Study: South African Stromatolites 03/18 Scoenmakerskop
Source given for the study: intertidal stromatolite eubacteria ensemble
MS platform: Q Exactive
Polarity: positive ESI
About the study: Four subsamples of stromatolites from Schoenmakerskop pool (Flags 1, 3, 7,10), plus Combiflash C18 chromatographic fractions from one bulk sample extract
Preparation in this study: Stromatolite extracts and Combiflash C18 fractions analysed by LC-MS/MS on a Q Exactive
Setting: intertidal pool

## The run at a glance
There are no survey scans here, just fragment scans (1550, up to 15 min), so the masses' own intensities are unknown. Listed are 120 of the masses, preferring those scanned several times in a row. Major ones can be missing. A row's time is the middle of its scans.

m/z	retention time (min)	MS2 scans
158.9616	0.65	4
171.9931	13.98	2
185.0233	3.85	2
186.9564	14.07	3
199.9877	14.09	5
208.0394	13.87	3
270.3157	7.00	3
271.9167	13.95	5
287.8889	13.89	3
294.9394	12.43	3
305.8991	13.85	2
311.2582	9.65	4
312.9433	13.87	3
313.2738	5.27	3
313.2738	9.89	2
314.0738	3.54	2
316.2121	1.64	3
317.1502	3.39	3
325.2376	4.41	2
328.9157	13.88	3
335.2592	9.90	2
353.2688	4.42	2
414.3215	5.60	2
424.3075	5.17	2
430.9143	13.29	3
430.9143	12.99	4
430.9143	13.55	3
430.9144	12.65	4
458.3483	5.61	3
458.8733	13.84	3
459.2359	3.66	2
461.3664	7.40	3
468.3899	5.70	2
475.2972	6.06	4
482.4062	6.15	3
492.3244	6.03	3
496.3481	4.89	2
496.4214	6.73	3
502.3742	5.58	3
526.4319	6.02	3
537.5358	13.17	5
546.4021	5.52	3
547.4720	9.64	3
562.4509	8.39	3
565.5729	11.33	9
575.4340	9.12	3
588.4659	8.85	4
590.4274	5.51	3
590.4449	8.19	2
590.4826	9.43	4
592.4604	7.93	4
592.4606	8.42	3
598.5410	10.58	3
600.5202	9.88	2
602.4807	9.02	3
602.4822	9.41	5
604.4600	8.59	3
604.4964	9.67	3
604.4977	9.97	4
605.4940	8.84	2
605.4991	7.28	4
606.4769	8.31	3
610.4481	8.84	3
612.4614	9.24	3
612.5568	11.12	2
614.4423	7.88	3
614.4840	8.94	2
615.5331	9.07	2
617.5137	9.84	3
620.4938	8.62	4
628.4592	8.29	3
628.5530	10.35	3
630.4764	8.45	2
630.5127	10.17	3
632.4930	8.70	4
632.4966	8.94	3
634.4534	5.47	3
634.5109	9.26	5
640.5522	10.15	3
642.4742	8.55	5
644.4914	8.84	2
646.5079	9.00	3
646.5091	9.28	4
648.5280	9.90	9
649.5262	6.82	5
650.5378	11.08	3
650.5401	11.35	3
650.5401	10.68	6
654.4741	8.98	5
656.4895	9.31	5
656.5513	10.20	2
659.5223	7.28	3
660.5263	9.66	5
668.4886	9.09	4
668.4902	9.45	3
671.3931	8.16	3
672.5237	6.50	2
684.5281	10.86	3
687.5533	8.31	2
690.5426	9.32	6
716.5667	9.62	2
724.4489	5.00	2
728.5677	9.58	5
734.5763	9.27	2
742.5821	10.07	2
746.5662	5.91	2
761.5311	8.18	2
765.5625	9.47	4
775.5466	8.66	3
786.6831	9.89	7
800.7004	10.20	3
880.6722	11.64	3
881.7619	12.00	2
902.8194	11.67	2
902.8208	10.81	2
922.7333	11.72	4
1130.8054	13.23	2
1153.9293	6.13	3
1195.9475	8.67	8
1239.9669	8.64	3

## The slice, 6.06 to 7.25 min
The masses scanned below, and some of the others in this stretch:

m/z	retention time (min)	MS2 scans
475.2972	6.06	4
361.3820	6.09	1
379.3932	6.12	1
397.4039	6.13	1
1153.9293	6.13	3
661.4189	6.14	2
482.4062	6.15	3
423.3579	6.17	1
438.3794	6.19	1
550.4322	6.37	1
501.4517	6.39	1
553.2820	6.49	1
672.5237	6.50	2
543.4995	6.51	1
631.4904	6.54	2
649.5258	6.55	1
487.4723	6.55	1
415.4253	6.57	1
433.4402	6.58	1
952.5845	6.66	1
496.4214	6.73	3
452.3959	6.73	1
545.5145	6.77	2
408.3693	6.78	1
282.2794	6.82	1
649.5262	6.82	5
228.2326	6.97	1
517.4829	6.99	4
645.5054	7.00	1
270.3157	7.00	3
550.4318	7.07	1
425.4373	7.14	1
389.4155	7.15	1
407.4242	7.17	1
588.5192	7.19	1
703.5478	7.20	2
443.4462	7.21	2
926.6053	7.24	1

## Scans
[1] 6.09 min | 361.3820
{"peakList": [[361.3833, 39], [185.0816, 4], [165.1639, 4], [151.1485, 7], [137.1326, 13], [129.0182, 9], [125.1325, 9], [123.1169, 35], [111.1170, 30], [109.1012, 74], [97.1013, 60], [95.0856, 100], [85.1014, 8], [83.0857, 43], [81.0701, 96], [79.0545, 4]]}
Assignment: The ion is C26H49+. (p = 0.92).
Assigned peaks:
79.0545 = C6H7+
81.0701 = C6H9+
83.0857 = C6H11+
85.1014 = C6H13+
95.0856 = C7H11+
97.1013 = C7H13+
109.1012 = C8H13+
111.1170 = C8H15+
125.1325 = C9H17+
137.1326 = C10H17+
151.1485 = C11H19+
165.1639 = C12H21+
361.3833 = precursor

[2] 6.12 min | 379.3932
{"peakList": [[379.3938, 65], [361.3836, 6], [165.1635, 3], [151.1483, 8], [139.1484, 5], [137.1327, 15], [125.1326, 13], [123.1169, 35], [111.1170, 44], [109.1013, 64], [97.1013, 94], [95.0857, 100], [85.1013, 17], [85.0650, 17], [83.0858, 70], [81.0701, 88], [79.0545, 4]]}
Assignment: The ion is C26H51O+. (p = 0.98).
Assigned peaks:
81.0701 = C6H9+
83.0858 = C6H11+
85.0650 = C5H9O+
85.1013 = C6H13+
95.0857 = C7H11+
97.1013 = C7H13+
109.1013 = C8H13+
111.1170 = C8H15+
125.1326 = C9H17+
137.1327 = C10H17+
139.1484 = C10H19+
151.1483 = C11H19+
361.3836 = C26H49+ (loss of H2O)
379.3938 = precursor

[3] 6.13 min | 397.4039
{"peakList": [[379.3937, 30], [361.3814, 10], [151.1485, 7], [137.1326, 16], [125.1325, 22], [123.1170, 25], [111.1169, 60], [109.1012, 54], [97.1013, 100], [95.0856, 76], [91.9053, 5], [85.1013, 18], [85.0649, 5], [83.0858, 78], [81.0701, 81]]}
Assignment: The ion is C26H53O2+. (p = 1.00). Likely class: Fatty Acyls.
Assigned peaks:
81.0701 = C6H9+
83.0858 = C6H11+
85.0649 = C5H9O+
85.1013 = C6H13+
95.0856 = C7H11+
97.1013 = C7H13+
109.1012 = C8H13+
111.1169 = C8H15+
125.1325 = C9H17+
137.1326 = C10H17+
151.1485 = C11H19+
379.3937 = C26H51O+ (loss of H2O)

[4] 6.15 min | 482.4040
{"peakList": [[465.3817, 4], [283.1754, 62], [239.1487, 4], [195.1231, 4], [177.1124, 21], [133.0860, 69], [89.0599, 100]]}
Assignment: Likely formula C25H52O7 ([M+NH4]+, ion C25H56NO7+). (p = 0.92). Likely class: Organooxygen compounds.
Assigned peaks:
283.1754 = C12H27O7+
Ranked candidates for C25H52O7 [M+NH4]+:
CCCCCCCCCCCCCOCCOCCOCCOCCOCCOCCO, p=0.28
CCCCCCCCCCCC(C)OCCOCCOCCOCCOCCOCCO (in silico), p=0.06
something else, p=0.66

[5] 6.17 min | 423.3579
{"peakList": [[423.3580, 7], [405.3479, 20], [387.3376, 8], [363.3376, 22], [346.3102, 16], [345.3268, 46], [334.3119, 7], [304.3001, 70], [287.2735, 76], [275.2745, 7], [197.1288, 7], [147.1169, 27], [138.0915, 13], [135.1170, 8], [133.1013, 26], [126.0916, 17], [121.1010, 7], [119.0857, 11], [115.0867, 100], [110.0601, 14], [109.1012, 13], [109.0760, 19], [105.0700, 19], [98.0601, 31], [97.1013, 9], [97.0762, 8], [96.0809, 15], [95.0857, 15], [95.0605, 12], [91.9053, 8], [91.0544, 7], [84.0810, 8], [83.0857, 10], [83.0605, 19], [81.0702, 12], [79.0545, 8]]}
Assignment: Ion formula probably C25H47N2O3+. (p = 0.84).
Assigned peaks:
79.0545 = C6H7+
81.0702 = C6H9+
83.0605 = C4H7N2+
83.0857 = C6H11+
84.0810 = C5H10N+
91.0544 = C7H7+
95.0605 = C5H7N2+
95.0857 = C7H11+
96.0809 = C6H10N+
97.0762 = C5H9N2+
97.1013 = C7H13+
98.0601 = C5H8NO+
105.0700 = C8H9+
109.0760 = C6H9N2+
109.1012 = C8H13+
110.0601 = C6H8NO+
115.0867 = C5H11N2O+
119.0857 = C9H11+
126.0916 = C7H12NO+
133.1013 = C10H13+
135.1170 = C10H15+
138.0915 = C8H12NO+
147.1169 = C11H15+
197.1288 = C10H17N2O2+
275.2745 = C20H35+
287.2735 = C21H35+
304.3001 = C21H38N+
334.3119 = C22H40NO+ (loss of C3H7NO2)
345.3268 = C23H41N2+ (loss of C2H6O3)
346.3102 = C23H40NO+ (loss of C2H7NO2)
363.3376 = C23H43N2O+ (loss of C2H4O2)
387.3376 = C25H43N2O+ (loss of 2 H2O)
405.3479 = C25H45N2O2+ (loss of H2O)
423.3580 = precursor

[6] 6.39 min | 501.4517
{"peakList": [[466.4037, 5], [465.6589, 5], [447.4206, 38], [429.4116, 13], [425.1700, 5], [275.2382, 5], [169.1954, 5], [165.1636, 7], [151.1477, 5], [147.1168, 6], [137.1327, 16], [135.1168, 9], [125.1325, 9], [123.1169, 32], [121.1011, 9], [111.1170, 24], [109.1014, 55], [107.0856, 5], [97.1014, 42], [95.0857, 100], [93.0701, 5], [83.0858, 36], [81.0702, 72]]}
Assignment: Likely formula C30H60O5 ([M+H]+, ion C30H61O5+). (p = 0.98).
Assigned peaks:
81.0702 = C6H9+
83.0858 = C6H11+
93.0701 = C7H9+
95.0857 = C7H11+
97.1014 = C7H13+
107.0856 = C8H11+
109.1014 = C8H13+
111.1170 = C8H15+
125.1325 = C9H17+
135.1168 = C10H15+
137.1327 = C10H17+
147.1168 = C11H15+
151.1477 = C11H19+
165.1636 = C12H21+
169.1954 = C12H25+
275.2382 = C19H31O+
447.4206 = C30H55O2+ (loss of 3 H2O)
Ranked candidates for C30H60O5 [M+H]+:
15,28,30-trihydroxytriacontanoic acid, O=C(O)CCCCCCCCCCCCCC(O)CCCCCCCCCCCCC(O)CCO, p=0.06
2-[2,2,3,3-tetrakis(2-hydroxyethyl)cycloicosyl]ethanol, OCCC1CCCCCCCCCCCCCCCCCC(CCO)(CCO)C1(CCO)CCO, p=0.04
something else, p=0.90

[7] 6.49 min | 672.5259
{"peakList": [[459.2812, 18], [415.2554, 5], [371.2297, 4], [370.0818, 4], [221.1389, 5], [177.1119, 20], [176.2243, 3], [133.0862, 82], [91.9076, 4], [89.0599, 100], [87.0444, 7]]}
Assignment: Likely formula C34H70O11 ([M+NH4]+, ion C34H74NO11+). (p = 0.93). Likely class: Organooxygen compounds.
Assigned peaks:
87.0444 = C4H7O2+
89.0599 = C4H9O2+
133.0862 = C6H13O3+
177.1119 = C8H17O4+
221.1389 = C10H21O5+
415.2554 = C18H39O10+
459.2812 = C20H43O11+
Ranked candidates for C34H70O11 [M+NH4]+:
CCCCCCCCCCCCCCOCCOCCOCCOCCOCCOCCOCCOCCOCCOCCO, p=0.28
CCCCCCCCCCCCC(C)OCCOCCOCCOCCOCCOCCOCCOCCOCCOCCO (in silico), p=0.05
something else, p=0.67

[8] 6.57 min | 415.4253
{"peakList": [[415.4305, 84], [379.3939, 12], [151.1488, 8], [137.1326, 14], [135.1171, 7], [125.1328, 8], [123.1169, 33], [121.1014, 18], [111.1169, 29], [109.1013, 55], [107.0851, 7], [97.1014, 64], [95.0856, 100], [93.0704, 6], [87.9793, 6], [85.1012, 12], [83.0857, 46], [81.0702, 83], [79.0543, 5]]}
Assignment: Fragments with one fitting formula: 151.1488 C11H19+, 137.1326 C10H17+, 135.1171 C10H15+, 125.1328 C9H17+, 111.1169 C8H15+, 109.1013 C8H13+, 107.0851 C8H11+, 97.1014 C7H13+, 95.0856 C7H11+, 93.0704 C7H9+, 85.1012 C6H13+, 83.0857 C6H11+, 81.0702 C6H9+, 79.0543 C6H7+. Ranked ion formulas (unconfirmed): C25H55N2O2+ 0.46.

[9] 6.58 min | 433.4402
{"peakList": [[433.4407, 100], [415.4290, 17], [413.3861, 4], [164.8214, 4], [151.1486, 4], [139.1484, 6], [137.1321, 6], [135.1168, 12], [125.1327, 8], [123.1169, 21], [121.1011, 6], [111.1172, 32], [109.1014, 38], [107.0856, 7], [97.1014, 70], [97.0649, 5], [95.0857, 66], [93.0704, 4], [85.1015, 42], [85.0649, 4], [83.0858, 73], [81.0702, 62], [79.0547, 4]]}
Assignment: The ion is C30H57O+. (p = 0.98).
Assigned peaks:
79.0547 = C6H7+
81.0702 = C6H9+
83.0858 = C6H11+
85.0649 = C5H9O+
85.1015 = C6H13+
93.0704 = C7H9+
95.0857 = C7H11+
97.0649 = C6H9O+
97.1014 = C7H13+
107.0856 = C8H11+
109.1014 = C8H13+
111.1172 = C8H15+
125.1327 = C9H17+
135.1168 = C10H15+
137.1321 = C10H17+
139.1484 = C10H19+
151.1486 = C11H19+
415.4290 = C30H55+ (loss of H2O)
433.4407 = precursor

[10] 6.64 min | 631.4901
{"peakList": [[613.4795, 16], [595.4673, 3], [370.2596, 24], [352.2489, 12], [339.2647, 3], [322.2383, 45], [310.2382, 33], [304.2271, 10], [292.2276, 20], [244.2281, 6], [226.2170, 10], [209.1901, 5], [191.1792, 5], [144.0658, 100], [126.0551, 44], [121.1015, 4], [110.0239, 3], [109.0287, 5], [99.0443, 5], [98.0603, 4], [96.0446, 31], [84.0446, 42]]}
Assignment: Likely formula C34H66N2O8 ([M+H]+, ion C34H67N2O8+). (p = 0.86).
Assigned peaks:
84.0446 = C4H6NO+
96.0446 = C5H6NO+
99.0443 = C5H7O2+
109.0287 = C6H5O2+
126.0551 = C6H8NO2+
144.0658 = C6H10NO3+
191.1792 = C14H23+
209.1901 = C14H25O+
226.2170 = C14H28NO+
244.2281 = C14H30NO2+
292.2276 = C18H30NO2+
304.2271 = C19H30NO2+
310.2382 = C18H32NO3+
322.2383 = C19H32NO3+
370.2596 = C20H36NO5+
613.4795 = C34H65N2O7+ (loss of H2O)
Ranked candidates for C34H66N2O8 [M+H]+:
CCCCCCCCCCCC(O)CC(=O)NC(C=O)C(NC(=O)CC(O)CCCCCCCCCCC)C(O)C(O)CO, p=0.15
CCCCCCCCCCCC(O)CC(=O)NC1C(O)OC(CO)C(O)C1NC(=O)CC(O)CCCCCCCCCCC (in silico), p=0.06
something else, p=0.79

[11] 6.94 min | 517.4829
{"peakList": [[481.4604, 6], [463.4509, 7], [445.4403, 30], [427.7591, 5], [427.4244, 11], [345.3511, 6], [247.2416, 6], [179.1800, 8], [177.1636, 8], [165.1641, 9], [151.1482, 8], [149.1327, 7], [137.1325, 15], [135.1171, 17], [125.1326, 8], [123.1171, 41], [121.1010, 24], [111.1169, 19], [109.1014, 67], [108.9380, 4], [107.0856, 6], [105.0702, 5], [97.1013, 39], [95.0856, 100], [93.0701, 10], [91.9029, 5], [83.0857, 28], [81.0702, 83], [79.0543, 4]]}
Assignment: Likely formula C31H64O5 ([M+H]+, ion C31H65O5+). (p = 0.97).
Assigned peaks:
79.0543 = C6H7+
81.0702 = C6H9+
83.0857 = C6H11+
93.0701 = C7H9+
95.0856 = C7H11+
97.1013 = C7H13+
105.0702 = C8H9+
107.0856 = C8H11+
109.1014 = C8H13+
111.1169 = C8H15+
125.1326 = C9H17+
135.1171 = C10H15+
137.1325 = C10H17+
149.1327 = C11H17+
151.1482 = C11H19+
165.1641 = C12H21+
177.1636 = C13H21+
179.1800 = C13H23+
247.2416 = C18H31+
445.4403 = C31H57O+
463.4509 = C31H59O2+ (loss of 3 H2O)
481.4604 = C31H61O3+ (loss of 2 H2O)

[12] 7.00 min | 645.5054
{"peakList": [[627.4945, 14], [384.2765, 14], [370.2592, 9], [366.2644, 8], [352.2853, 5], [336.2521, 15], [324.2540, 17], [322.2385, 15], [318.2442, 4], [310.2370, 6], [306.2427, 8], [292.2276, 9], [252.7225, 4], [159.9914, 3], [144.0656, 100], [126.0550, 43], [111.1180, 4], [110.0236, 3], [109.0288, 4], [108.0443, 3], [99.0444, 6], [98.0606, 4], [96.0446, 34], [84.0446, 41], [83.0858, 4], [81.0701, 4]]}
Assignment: Likely formula C35H68N2O8 ([M+H]+, ion C35H69N2O8+). (p = 0.82).
Assigned peaks:
84.0446 = C4H6NO+
96.0446 = C5H6NO+
98.0606 = C5H8NO+
99.0444 = C5H7O2+
126.0550 = C6H8NO2+
144.0656 = C6H10NO3+
292.2276 = C18H30NO2+
306.2427 = C19H32NO2+
310.2370 = C18H32NO3+
318.2442 = C20H32NO2+
322.2385 = C19H32NO3+
324.2540 = C19H34NO3+
352.2853 = C21H38NO3+
370.2592 = C20H36NO5+
627.4945 = C35H67N2O7+ (loss of H2O)

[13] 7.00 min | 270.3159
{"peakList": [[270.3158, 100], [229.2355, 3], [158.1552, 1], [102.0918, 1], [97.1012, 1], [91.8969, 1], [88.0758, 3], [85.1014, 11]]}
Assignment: The ion is C18H40N+. (p = 1.00). Likely class: Organonitrogen compounds.
Assigned peaks:
85.1014 = C6H13+
97.1012 = C7H13+
270.3158 = precursor

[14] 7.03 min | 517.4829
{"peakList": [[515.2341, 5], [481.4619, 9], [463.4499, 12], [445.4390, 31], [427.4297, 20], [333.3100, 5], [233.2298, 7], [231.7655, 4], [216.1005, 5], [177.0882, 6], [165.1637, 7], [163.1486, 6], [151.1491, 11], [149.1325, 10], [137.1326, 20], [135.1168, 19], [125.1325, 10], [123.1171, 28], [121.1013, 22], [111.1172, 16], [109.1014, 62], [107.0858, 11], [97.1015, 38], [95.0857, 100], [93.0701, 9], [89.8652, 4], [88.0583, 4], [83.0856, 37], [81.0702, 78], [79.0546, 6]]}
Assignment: Likely formula C31H64O5 ([M+H]+, ion C31H65O5+). (p = 0.97). Likely class: Fatty Acyls.
Assigned peaks:
79.0546 = C6H7+
81.0702 = C6H9+
83.0856 = C6H11+
93.0701 = C7H9+
95.0857 = C7H11+
97.1015 = C7H13+
107.0858 = C8H11+
109.1014 = C8H13+
111.1172 = C8H15+
125.1325 = C9H17+
135.1168 = C10H15+
137.1326 = C10H17+
149.1325 = C11H17+
151.1491 = C11H19+
163.1486 = C12H19+
165.1637 = C12H21+
427.4297 = C31H55+
463.4499 = C31H59O2+ (loss of 3 H2O)
481.4619 = C31H61O3+ (loss of 2 H2O)

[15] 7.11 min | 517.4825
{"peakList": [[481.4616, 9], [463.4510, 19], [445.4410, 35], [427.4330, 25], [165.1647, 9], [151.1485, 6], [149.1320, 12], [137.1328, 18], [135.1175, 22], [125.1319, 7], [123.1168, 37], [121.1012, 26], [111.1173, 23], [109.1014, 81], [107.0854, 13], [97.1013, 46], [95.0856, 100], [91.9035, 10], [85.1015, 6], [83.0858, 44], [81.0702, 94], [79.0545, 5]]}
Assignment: Likely formula C31H64O5 ([M+H]+, ion C31H65O5+). (p = 0.97).
Assigned peaks:
79.0545 = C6H7+
81.0702 = C6H9+
83.0858 = C6H11+
85.1015 = C6H13+
95.0856 = C7H11+
97.1013 = C7H13+
107.0854 = C8H11+
109.1014 = C8H13+
111.1173 = C8H15+
125.1319 = C9H17+
135.1175 = C10H15+
137.1328 = C10H17+
149.1320 = C11H17+
151.1485 = C11H19+
165.1647 = C12H21+
445.4410 = C31H57O+
463.4510 = C31H59O2+ (loss of 3 H2O)
481.4616 = C31H61O3+ (loss of 2 H2O)

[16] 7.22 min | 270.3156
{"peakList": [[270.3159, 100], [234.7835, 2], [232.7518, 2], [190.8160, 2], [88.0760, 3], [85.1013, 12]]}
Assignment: The ion is C18H40N+. (p = 1.00). Likely class: Organonitrogen compounds.
Assigned peaks:
85.1013 = C6H13+
270.3159 = precursor

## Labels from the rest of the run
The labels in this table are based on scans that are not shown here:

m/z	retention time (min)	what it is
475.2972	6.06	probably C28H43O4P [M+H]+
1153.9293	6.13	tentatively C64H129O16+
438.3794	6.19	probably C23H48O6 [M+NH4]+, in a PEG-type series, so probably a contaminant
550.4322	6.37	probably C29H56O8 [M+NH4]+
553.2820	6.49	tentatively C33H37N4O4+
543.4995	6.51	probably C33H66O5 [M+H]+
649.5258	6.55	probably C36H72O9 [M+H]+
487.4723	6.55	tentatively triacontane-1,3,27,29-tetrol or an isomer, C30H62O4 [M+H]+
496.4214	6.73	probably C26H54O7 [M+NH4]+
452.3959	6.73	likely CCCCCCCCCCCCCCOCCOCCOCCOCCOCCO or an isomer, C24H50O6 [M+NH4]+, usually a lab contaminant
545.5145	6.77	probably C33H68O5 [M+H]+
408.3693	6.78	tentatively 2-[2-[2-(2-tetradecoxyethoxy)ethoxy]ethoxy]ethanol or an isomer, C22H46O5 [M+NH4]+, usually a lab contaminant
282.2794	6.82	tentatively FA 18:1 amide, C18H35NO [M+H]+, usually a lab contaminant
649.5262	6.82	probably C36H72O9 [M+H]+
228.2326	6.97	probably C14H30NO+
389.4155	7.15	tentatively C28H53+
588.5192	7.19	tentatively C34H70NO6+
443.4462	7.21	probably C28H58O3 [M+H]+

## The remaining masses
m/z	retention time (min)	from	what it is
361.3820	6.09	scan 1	C26H49+
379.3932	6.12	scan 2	C26H51O+
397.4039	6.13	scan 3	C26H53O2+
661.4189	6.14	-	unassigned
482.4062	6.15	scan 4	probably C25H52O7 [M+NH4]+, in a PEG-type series, so probably a contaminant
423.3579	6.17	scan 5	tentatively C25H47N2O3+
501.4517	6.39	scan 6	probably C30H60O5 [M+H]+
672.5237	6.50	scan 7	probably C34H70O11 [M+NH4]+
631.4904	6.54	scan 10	probably C34H66N2O8 [M+H]+
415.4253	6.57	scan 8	unassigned
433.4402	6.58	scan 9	C30H57O+
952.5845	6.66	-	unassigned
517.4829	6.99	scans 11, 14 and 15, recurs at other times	probably C31H64O5 [M+H]+ (perhaps background, or a peak's tail)
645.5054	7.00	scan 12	probably C35H68N2O8 [M+H]+
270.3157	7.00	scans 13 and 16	C18H40N+
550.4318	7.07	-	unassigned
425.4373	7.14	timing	probably [M+H-H2O]+ of the molecule that gives 443.4462 (C28H58O3)
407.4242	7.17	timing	probably [M+H-2H2O]+ of the molecule that gives 443.4462 (C28H58O3)
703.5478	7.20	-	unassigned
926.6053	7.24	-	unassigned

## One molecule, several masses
- At 7.21 min, 3 masses probably come from one molecule, C28H58O3: 443.4462 [M+H]+, 425.4373 [M+H-H2O]+ and 407.4242 [M+H-2H2O]+.